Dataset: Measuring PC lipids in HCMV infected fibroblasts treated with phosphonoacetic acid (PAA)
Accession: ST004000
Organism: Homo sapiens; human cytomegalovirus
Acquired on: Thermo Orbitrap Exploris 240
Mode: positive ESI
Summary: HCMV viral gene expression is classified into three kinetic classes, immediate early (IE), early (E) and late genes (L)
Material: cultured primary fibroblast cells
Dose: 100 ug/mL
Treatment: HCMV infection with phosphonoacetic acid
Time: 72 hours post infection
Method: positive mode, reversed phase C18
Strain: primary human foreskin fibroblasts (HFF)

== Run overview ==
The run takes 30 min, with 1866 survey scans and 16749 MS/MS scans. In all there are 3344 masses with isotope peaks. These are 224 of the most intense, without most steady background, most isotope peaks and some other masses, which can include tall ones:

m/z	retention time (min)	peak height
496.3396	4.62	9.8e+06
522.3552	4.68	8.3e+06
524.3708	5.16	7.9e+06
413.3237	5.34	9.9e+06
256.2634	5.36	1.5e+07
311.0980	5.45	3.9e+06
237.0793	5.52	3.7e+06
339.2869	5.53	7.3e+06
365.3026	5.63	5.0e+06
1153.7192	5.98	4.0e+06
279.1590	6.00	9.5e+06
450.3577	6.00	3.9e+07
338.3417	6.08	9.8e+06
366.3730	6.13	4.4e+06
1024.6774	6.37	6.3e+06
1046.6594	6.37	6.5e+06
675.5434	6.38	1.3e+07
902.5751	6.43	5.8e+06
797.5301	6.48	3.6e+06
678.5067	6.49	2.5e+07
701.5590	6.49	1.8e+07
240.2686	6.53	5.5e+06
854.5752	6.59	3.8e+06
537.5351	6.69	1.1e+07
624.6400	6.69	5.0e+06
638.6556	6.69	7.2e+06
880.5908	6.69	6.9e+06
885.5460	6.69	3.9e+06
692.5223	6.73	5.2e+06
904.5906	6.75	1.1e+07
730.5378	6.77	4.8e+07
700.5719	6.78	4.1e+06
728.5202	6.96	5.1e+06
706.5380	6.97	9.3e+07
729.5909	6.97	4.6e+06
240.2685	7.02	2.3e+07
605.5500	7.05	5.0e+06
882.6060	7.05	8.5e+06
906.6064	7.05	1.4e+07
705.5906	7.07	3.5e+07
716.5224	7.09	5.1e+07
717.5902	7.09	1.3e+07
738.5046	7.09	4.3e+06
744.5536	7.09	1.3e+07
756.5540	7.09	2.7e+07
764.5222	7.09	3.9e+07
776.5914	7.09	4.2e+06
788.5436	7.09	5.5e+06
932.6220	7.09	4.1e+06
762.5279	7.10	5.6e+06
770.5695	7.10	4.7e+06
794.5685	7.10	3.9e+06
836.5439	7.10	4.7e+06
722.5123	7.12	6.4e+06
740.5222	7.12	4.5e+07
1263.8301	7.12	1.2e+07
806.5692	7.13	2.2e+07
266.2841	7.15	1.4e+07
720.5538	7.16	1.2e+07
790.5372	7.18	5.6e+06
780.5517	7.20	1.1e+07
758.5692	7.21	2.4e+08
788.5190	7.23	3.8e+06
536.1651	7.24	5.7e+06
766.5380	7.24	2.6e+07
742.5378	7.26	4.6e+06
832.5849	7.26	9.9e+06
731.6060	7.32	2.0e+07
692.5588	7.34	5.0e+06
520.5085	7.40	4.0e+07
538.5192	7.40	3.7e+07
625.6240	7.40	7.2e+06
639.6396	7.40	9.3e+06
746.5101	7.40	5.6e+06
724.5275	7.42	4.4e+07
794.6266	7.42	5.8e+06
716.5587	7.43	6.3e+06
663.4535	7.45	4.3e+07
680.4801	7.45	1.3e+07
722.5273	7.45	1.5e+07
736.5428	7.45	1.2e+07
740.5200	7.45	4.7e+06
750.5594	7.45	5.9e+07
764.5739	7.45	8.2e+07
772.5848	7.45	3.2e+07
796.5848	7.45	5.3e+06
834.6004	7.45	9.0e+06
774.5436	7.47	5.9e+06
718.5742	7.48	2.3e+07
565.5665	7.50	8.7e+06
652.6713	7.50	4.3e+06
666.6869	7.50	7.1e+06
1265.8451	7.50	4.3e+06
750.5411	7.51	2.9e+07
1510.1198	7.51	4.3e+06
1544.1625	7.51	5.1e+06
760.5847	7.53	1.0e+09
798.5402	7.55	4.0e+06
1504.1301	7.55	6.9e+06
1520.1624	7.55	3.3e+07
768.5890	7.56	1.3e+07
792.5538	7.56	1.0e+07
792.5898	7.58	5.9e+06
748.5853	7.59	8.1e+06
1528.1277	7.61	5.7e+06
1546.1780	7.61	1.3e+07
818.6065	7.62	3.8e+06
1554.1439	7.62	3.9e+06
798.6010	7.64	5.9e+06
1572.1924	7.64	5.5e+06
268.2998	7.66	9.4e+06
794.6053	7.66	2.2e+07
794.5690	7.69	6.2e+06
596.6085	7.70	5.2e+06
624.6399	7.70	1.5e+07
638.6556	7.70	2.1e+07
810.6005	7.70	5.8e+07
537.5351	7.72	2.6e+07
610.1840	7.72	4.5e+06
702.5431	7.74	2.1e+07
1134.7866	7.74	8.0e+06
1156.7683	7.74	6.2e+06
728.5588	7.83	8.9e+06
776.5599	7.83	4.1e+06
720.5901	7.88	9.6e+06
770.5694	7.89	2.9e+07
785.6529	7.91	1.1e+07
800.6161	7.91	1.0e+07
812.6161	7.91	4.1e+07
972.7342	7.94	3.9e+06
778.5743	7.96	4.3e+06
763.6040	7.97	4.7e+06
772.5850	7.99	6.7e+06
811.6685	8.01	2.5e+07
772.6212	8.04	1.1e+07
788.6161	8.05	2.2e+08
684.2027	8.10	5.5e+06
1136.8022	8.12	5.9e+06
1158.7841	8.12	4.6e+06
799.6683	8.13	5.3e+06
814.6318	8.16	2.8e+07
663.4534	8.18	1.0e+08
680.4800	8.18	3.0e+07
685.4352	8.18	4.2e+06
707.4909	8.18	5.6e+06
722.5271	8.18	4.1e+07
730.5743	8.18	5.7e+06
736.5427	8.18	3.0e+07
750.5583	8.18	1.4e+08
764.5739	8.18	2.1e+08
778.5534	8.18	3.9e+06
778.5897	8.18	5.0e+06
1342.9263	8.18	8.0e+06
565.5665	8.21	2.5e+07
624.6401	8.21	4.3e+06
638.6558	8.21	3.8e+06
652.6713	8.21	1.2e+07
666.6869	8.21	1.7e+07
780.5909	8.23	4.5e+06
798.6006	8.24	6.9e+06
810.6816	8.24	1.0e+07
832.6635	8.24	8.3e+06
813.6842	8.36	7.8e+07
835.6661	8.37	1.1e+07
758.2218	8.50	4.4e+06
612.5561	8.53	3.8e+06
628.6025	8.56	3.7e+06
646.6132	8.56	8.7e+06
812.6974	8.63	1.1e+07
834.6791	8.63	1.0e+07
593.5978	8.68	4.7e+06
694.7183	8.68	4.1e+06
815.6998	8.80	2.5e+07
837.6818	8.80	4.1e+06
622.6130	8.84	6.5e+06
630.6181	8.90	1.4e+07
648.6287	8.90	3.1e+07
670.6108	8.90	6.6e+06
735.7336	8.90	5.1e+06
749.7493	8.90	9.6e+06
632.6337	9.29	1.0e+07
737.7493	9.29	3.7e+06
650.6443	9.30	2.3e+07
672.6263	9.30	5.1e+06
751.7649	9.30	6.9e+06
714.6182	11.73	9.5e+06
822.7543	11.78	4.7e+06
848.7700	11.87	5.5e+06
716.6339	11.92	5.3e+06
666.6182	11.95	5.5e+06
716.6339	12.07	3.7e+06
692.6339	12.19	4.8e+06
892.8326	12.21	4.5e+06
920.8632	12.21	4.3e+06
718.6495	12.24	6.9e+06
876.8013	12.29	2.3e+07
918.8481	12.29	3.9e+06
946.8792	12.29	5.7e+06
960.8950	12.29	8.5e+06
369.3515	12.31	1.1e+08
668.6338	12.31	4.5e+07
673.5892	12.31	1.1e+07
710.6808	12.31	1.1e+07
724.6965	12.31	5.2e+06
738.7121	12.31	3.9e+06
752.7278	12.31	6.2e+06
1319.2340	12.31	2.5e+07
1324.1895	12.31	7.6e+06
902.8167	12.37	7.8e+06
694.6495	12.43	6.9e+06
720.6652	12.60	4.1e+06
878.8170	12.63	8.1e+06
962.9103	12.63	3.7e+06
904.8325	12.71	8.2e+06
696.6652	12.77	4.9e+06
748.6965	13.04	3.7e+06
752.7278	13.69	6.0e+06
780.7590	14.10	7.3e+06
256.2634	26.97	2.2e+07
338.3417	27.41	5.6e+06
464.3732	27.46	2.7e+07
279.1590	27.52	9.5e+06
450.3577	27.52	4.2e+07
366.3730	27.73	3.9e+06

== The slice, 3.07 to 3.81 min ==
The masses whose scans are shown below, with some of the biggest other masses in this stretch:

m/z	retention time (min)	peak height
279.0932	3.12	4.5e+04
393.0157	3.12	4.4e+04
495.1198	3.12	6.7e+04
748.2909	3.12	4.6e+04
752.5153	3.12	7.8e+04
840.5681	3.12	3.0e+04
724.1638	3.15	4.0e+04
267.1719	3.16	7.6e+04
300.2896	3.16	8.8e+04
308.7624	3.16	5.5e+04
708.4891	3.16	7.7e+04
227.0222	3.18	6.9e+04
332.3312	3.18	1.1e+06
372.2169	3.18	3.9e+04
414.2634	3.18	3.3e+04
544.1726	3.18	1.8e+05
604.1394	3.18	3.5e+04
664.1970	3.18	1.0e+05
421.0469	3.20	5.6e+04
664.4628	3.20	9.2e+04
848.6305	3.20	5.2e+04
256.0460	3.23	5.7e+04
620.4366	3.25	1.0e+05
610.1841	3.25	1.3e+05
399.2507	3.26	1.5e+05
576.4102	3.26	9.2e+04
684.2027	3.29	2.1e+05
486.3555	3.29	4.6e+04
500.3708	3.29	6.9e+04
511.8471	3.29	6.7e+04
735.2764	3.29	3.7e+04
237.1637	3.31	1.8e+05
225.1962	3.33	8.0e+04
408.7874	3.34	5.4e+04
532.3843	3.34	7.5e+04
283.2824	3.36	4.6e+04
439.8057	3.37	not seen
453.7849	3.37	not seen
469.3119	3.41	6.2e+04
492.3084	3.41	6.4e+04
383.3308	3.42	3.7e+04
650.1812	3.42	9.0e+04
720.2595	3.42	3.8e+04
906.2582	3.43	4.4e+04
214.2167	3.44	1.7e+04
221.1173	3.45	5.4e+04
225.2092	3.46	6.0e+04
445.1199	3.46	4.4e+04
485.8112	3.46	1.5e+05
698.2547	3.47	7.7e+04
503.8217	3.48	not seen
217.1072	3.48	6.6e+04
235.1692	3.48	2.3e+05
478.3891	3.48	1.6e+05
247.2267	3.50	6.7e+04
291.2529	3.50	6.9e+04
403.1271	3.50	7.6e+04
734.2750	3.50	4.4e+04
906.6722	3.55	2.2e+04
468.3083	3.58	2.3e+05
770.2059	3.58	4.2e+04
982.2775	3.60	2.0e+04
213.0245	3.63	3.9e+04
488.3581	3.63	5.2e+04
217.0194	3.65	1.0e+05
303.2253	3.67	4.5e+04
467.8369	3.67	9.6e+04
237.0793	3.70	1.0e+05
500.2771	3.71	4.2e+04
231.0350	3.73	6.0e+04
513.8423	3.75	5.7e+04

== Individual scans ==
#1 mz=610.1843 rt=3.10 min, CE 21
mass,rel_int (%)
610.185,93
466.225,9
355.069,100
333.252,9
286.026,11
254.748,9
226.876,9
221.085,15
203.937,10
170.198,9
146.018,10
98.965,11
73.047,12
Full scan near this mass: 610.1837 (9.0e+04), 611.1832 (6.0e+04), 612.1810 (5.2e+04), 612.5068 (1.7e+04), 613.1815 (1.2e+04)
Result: Likely siloxane background ion. This scan alone may not settle the call. Confidence 0.93.

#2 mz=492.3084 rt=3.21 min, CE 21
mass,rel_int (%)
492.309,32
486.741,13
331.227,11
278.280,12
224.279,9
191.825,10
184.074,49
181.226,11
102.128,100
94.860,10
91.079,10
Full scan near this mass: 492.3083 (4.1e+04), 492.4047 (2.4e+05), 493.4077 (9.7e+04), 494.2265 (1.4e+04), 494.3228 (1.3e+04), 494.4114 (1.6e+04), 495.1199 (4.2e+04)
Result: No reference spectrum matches. Tentative formulas, best first: C24H47NO7P+ 0.55. If right, neutral C24H46NO7P, [M+H]+. Assuming C24H47NO7P+: fragment formulas: 331.227 C21H31O3+, 184.074 C5H15NO4P+, 102.128 C6H16N+. The spectrum may be mixed.

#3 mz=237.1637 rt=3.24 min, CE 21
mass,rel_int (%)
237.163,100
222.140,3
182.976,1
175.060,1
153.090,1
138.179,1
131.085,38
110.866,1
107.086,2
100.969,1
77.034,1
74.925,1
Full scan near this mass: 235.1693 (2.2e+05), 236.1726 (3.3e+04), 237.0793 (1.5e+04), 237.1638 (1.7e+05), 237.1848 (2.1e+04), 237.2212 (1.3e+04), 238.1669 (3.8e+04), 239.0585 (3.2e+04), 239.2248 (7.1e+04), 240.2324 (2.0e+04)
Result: Composition C18H21+; not identified further. Confidence 0.99.
Candidates, with the chance of each: 1,1-bis(3,5-dimethylphenyl)ethanol, Cc1cc(C)cc(C(C)(O)c2cc(C)cc(C)c2)c1 as [M+H-H2O]+, p=0.08; 4-[1-(3,4-dimethylphenyl)ethenyl]-1,2-dimethylbenzene, C=C(c1ccc(C)c(C)c1)c1ccc(C)c(C)c1 as [M+H]+, p=0.05; 1-[1-(3,5-dimethylphenyl)ethenyl]-3,5-dimethylbenzene, C=C(c1cc(C)cc(C)c1)c1cc(C)cc(C)c1 as [M+H]+, p=0.04; 1,1-bis(2,5-dimethylphenyl)ethanol, Cc1ccc(C)c(C(C)(O)c2cc(C)ccc2C)c1 as [M+H-H2O]+, p=0.03; other, p=0.80
Peaks: 107.086 = C8H11+; 131.085 = C10H11+; 237.163 = C18H21+ precursor

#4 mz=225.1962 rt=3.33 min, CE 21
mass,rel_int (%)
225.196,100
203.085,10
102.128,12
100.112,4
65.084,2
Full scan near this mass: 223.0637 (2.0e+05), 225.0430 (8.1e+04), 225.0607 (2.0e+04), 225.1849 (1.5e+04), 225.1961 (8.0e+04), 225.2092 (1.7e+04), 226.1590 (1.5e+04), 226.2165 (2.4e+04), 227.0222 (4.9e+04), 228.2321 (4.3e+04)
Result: Ion formula probably C13H25N2O+. Confidence 0.72. The spectrum may be mixed.
Candidates for C13H24N2O [M+H]+, with the chance of each: Dicyclohexylurea, O=C(NC1CCCCC1)NC1CCCCC1, p=0.21; other, p=0.79
Peaks: 100.112 = C6H14N+; 102.128 = C6H16N+; 225.196 = C13H25N2O+ precursor

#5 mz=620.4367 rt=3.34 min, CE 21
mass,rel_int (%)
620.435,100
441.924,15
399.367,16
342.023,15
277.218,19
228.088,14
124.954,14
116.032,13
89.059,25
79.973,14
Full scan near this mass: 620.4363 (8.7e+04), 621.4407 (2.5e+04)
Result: Ion formula probably C32H62NO10+. This scan alone may not settle the call.

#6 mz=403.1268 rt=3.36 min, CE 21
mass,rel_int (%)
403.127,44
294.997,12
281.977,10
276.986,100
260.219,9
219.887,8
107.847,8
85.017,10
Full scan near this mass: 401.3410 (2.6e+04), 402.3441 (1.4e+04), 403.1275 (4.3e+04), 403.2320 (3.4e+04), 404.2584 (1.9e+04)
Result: Tentatively Varespladib, CCc1c(C(=O)C(N)=O)c2c(OCC(=O)O)cccc2n1Cc1ccccc1 (C21H20N2O5, [M+Na]+). Confidence 0.53.

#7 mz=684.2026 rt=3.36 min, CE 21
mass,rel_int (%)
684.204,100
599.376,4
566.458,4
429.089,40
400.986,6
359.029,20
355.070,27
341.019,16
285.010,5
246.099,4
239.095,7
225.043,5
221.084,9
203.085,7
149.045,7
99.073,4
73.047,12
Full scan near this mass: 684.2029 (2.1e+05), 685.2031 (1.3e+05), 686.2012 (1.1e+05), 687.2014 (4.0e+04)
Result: Likely siloxane background ion. Confidence 0.95.

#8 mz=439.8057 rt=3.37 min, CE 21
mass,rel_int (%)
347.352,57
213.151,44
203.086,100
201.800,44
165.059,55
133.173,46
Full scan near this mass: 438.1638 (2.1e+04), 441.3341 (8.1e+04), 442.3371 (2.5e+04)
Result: Likely inorganic or metal-containing ion. This scan alone may not settle the call. Confidence 0.78.

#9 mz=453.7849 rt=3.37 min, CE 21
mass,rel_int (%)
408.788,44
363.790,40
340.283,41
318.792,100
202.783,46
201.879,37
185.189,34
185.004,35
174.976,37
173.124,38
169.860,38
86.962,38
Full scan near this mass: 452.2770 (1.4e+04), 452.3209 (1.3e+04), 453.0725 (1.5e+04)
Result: Likely inorganic or metal-containing ion. Confidence 0.65.

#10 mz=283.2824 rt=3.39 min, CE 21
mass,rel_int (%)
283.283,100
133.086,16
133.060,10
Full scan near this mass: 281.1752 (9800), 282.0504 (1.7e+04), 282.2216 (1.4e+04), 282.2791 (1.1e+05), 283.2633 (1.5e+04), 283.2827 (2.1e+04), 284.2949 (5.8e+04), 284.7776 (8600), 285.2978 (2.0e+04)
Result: Ion formula probably C18H36NO+. The selected precursor is its M+1 isotope peak.

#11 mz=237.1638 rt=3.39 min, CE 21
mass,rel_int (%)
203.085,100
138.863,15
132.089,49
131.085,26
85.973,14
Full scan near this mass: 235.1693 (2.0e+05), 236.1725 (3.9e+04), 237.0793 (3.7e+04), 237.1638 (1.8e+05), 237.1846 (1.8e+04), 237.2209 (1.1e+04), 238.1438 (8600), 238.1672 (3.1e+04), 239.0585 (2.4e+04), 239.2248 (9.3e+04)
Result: Composition C18H21+; not identified further. This scan alone may not settle the call. Much of the strong signal is not assigned to this ion.

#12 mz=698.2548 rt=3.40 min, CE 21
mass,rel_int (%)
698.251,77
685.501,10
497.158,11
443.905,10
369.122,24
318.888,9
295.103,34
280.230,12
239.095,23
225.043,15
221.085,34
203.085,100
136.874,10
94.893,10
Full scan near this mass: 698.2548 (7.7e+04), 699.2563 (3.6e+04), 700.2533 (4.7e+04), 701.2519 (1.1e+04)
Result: Likely siloxane background ion. This scan alone may not settle the call. Confidence 0.93.

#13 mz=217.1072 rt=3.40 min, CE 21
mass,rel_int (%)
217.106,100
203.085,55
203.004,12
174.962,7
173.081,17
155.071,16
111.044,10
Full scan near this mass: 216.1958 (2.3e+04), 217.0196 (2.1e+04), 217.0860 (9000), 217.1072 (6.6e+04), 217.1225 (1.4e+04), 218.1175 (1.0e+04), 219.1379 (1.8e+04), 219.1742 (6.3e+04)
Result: Ion formula probably C10H17O5+. This spectrum alone may not be enough to confirm it.

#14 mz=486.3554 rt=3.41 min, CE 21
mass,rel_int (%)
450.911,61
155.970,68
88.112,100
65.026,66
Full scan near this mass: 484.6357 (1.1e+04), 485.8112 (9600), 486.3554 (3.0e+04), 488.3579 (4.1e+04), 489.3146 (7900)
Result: Ion formula probably C28H49NNaO4+. Another ion of the same compound would help confirm this. Confidence 0.86.
Peaks: 65.026 = C4H3N+•; 88.112 = C5H14N+

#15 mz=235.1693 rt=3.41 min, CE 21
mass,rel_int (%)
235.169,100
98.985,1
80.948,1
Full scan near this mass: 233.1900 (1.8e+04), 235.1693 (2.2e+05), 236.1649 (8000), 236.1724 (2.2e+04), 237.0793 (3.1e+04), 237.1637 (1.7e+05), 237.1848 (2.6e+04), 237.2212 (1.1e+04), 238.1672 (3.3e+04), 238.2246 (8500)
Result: Ion formula probably C15H23O2+. This scan alone may not settle the call.

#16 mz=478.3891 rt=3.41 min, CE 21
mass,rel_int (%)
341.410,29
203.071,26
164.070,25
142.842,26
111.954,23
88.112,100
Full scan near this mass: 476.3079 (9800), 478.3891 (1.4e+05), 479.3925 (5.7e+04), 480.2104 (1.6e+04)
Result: Ion formula probably C29H52NO4+. Confidence 0.74.
Peaks: 88.112 = C5H14N+; 164.070 = C9H10NO2+; 203.071 = C12H11O3+

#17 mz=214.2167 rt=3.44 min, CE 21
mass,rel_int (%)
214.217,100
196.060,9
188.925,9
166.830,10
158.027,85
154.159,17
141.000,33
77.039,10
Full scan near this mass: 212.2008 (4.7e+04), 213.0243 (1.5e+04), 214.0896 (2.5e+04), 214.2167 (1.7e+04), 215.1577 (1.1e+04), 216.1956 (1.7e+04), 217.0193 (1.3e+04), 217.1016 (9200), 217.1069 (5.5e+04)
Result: Ion formula probably C13H28NO+. The spectrum may be mixed.

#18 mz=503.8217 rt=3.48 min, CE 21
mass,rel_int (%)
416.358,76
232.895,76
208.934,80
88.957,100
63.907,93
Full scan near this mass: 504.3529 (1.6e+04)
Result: Likely inorganic or metal-containing ion. Confidence 0.65.

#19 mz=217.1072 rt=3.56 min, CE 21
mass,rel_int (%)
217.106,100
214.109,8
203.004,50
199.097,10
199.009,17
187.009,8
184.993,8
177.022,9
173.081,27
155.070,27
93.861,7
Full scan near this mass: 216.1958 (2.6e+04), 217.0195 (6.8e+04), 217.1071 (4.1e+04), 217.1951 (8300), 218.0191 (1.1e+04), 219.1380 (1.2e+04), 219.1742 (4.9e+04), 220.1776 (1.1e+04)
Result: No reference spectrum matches. Formula: undetermined. The spectrum may be mixed.

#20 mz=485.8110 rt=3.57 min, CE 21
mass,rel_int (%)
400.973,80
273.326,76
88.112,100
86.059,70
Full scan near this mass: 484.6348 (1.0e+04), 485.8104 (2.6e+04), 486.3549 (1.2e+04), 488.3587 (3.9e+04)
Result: Likely inorganic or metal-containing ion. This scan alone may not settle the call. Confidence 0.78.

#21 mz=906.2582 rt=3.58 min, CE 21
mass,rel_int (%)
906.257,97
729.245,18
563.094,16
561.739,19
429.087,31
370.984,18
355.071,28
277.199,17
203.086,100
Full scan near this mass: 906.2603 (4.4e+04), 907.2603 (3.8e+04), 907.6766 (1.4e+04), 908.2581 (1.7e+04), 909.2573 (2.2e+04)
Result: Likely siloxane background ion. Confidence 0.95.

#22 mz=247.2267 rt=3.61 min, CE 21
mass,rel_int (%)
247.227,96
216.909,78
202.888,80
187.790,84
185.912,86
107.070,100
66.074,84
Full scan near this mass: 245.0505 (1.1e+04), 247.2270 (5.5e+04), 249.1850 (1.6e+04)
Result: Ion formula probably C14H31O3+. This scan alone may not settle the call. Much of the strong signal is not assigned to this ion.

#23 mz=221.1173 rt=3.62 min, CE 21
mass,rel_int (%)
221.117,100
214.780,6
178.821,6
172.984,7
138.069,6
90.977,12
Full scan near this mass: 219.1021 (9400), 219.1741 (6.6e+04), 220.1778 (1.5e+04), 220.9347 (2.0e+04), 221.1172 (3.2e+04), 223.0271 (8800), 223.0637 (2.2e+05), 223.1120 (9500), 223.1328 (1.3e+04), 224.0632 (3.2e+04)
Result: Ion formula probably C13H17O3+. Possibly formed in the source.

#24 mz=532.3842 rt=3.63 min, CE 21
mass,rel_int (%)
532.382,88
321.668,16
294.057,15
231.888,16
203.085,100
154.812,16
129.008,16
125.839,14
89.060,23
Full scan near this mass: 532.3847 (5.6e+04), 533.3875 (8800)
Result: Ion formula probably C28H54NO8+. This scan alone may not settle the call. Confidence 0.72.
Candidates for C28H50O8 [M+NH4]+, with the chance of each: CC(C)(C)CC(C)(C)c1ccc(OCCOCCOCCOCCOCCOCCOCCO)cc1, p=0.30; other, p=0.70
Peaks: 203.085 = C16H11+; 532.382 = C28H54NO8+ precursor

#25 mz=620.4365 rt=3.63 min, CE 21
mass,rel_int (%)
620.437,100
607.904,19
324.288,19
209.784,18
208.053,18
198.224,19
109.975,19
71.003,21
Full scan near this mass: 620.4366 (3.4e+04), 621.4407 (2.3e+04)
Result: Ion formula probably C32H62NO10+. This scan alone may not settle the call.

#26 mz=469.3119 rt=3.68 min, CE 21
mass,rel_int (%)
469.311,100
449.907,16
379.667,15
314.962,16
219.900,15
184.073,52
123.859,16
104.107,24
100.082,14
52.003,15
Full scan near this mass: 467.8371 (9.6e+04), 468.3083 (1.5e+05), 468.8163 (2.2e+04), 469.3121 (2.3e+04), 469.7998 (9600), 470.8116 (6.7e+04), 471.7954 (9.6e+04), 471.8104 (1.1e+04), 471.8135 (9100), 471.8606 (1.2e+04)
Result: Composition C22H47NO7P+; not identified further. The selected precursor is its M+1 isotope peak. The spectrum may be mixed.

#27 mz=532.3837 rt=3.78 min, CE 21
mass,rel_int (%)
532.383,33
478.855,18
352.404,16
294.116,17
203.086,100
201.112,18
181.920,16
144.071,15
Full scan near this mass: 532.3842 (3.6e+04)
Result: Tentatively CC(C)(C)CC(C)(C)c1ccc(OCCOCCOCCOCCOCCOCCOCCO)cc1 (C28H50O8, [M+NH4]+). This scan alone may not settle the call. Confidence 0.62.
Candidates for C28H50O8 [M+NH4]+, with the chance of each: CC(C)(C)CC(C)(C)c1ccc(OCCOCCOCCOCCOCCOCCOCCO)cc1, p=0.62; CCCCCC(C)(C)c1ccc(OCCOCCOCCOCCOCCOCCOCCO)cc1, p=0.04; other, p=0.34
Peaks: 201.112 = C10H17O4+; 203.086 = C16H11+; 532.383 = C28H54NO8+ precursor

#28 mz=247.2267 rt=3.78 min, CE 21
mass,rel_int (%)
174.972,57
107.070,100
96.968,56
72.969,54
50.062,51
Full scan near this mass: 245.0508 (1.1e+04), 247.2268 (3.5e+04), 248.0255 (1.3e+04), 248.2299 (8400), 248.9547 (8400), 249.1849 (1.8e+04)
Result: Composition C14H31O3+; not identified further. This scan alone may not settle the call. Much of the strong signal is not assigned to this ion.

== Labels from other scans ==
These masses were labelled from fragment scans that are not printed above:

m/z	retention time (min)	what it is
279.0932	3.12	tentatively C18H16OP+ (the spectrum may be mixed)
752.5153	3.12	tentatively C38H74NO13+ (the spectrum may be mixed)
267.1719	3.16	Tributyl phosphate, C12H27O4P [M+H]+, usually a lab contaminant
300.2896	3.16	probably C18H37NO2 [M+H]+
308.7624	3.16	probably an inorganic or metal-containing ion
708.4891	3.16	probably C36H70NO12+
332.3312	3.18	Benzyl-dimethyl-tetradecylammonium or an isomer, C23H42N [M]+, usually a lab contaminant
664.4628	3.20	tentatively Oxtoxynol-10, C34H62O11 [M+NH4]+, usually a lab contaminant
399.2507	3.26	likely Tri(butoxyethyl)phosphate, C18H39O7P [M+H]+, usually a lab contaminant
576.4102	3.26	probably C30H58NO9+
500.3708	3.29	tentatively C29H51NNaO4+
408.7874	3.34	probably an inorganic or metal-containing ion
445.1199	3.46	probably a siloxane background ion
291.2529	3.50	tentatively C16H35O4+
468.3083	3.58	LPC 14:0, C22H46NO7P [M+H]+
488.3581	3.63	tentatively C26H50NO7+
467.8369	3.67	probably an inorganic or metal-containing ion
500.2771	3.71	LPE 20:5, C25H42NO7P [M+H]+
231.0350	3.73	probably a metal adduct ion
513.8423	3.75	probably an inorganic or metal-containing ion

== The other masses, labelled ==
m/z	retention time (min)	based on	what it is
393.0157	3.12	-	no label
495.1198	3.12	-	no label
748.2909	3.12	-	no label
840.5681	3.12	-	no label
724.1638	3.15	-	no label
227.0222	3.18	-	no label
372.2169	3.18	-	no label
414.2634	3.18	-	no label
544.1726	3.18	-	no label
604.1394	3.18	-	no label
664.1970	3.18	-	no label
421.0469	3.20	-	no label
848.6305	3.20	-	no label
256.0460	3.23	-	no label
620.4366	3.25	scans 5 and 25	tentatively C32H62NO10+
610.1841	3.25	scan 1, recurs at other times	probably a siloxane background ion (perhaps background, or a peak's tail)
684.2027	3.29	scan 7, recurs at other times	probably a siloxane background ion (perhaps background, or a peak's tail)
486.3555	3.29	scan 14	tentatively C28H49NNaO4+
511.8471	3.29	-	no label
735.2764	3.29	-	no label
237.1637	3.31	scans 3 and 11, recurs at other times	C18H21+ (perhaps background, or a peak's tail)
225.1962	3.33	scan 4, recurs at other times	tentatively C13H25N2O+ (the spectrum may be mixed) (perhaps background, or a peak's tail)
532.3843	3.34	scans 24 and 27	tentatively CC(C)(C)CC(C)(C)c1ccc(OCCOCCOCCOCCOCCOCCOCCO)cc1, C28H50O8 [M+NH4]+, usually a lab contaminant
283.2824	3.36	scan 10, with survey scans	probably an isotope peak of 282.2791
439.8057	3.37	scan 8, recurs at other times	probably an inorganic or metal-containing ion (not in the survey scan, so doubtful) (perhaps background, or a peak's tail)
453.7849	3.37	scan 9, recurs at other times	probably an inorganic or metal-containing ion (not in the survey scan, so doubtful) (perhaps background, or a peak's tail)
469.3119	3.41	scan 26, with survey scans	probably an isotope peak of 468.3083
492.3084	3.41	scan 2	no label
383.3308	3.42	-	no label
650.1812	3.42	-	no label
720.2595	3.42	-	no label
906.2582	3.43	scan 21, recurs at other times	probably a siloxane background ion (perhaps background, or a peak's tail)
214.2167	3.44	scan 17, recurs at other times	tentatively C13H28NO+ (the spectrum may be mixed) (perhaps background, or a peak's tail)
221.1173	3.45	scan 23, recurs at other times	tentatively C13H17O3+ (perhaps background, or a peak's tail)
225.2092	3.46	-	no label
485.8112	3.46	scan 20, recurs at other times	probably an inorganic or metal-containing ion (perhaps background, or a peak's tail)
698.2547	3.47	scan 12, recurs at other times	probably a siloxane background ion (perhaps background, or a peak's tail)
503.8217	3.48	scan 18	probably an inorganic or metal-containing ion (not in the survey scan, so doubtful)
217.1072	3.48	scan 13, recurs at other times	tentatively C10H17O5+ (perhaps background, or a peak's tail)
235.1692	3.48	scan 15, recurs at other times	tentatively C15H23O2+ (perhaps background, or a peak's tail)
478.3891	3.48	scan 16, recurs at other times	tentatively C29H52NO4+ (perhaps background, or a peak's tail)
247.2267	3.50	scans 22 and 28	tentatively C14H31O3+ (the spectrum may be mixed)
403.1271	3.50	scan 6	tentatively Varespladib, C21H20N2O5 [M+Na]+
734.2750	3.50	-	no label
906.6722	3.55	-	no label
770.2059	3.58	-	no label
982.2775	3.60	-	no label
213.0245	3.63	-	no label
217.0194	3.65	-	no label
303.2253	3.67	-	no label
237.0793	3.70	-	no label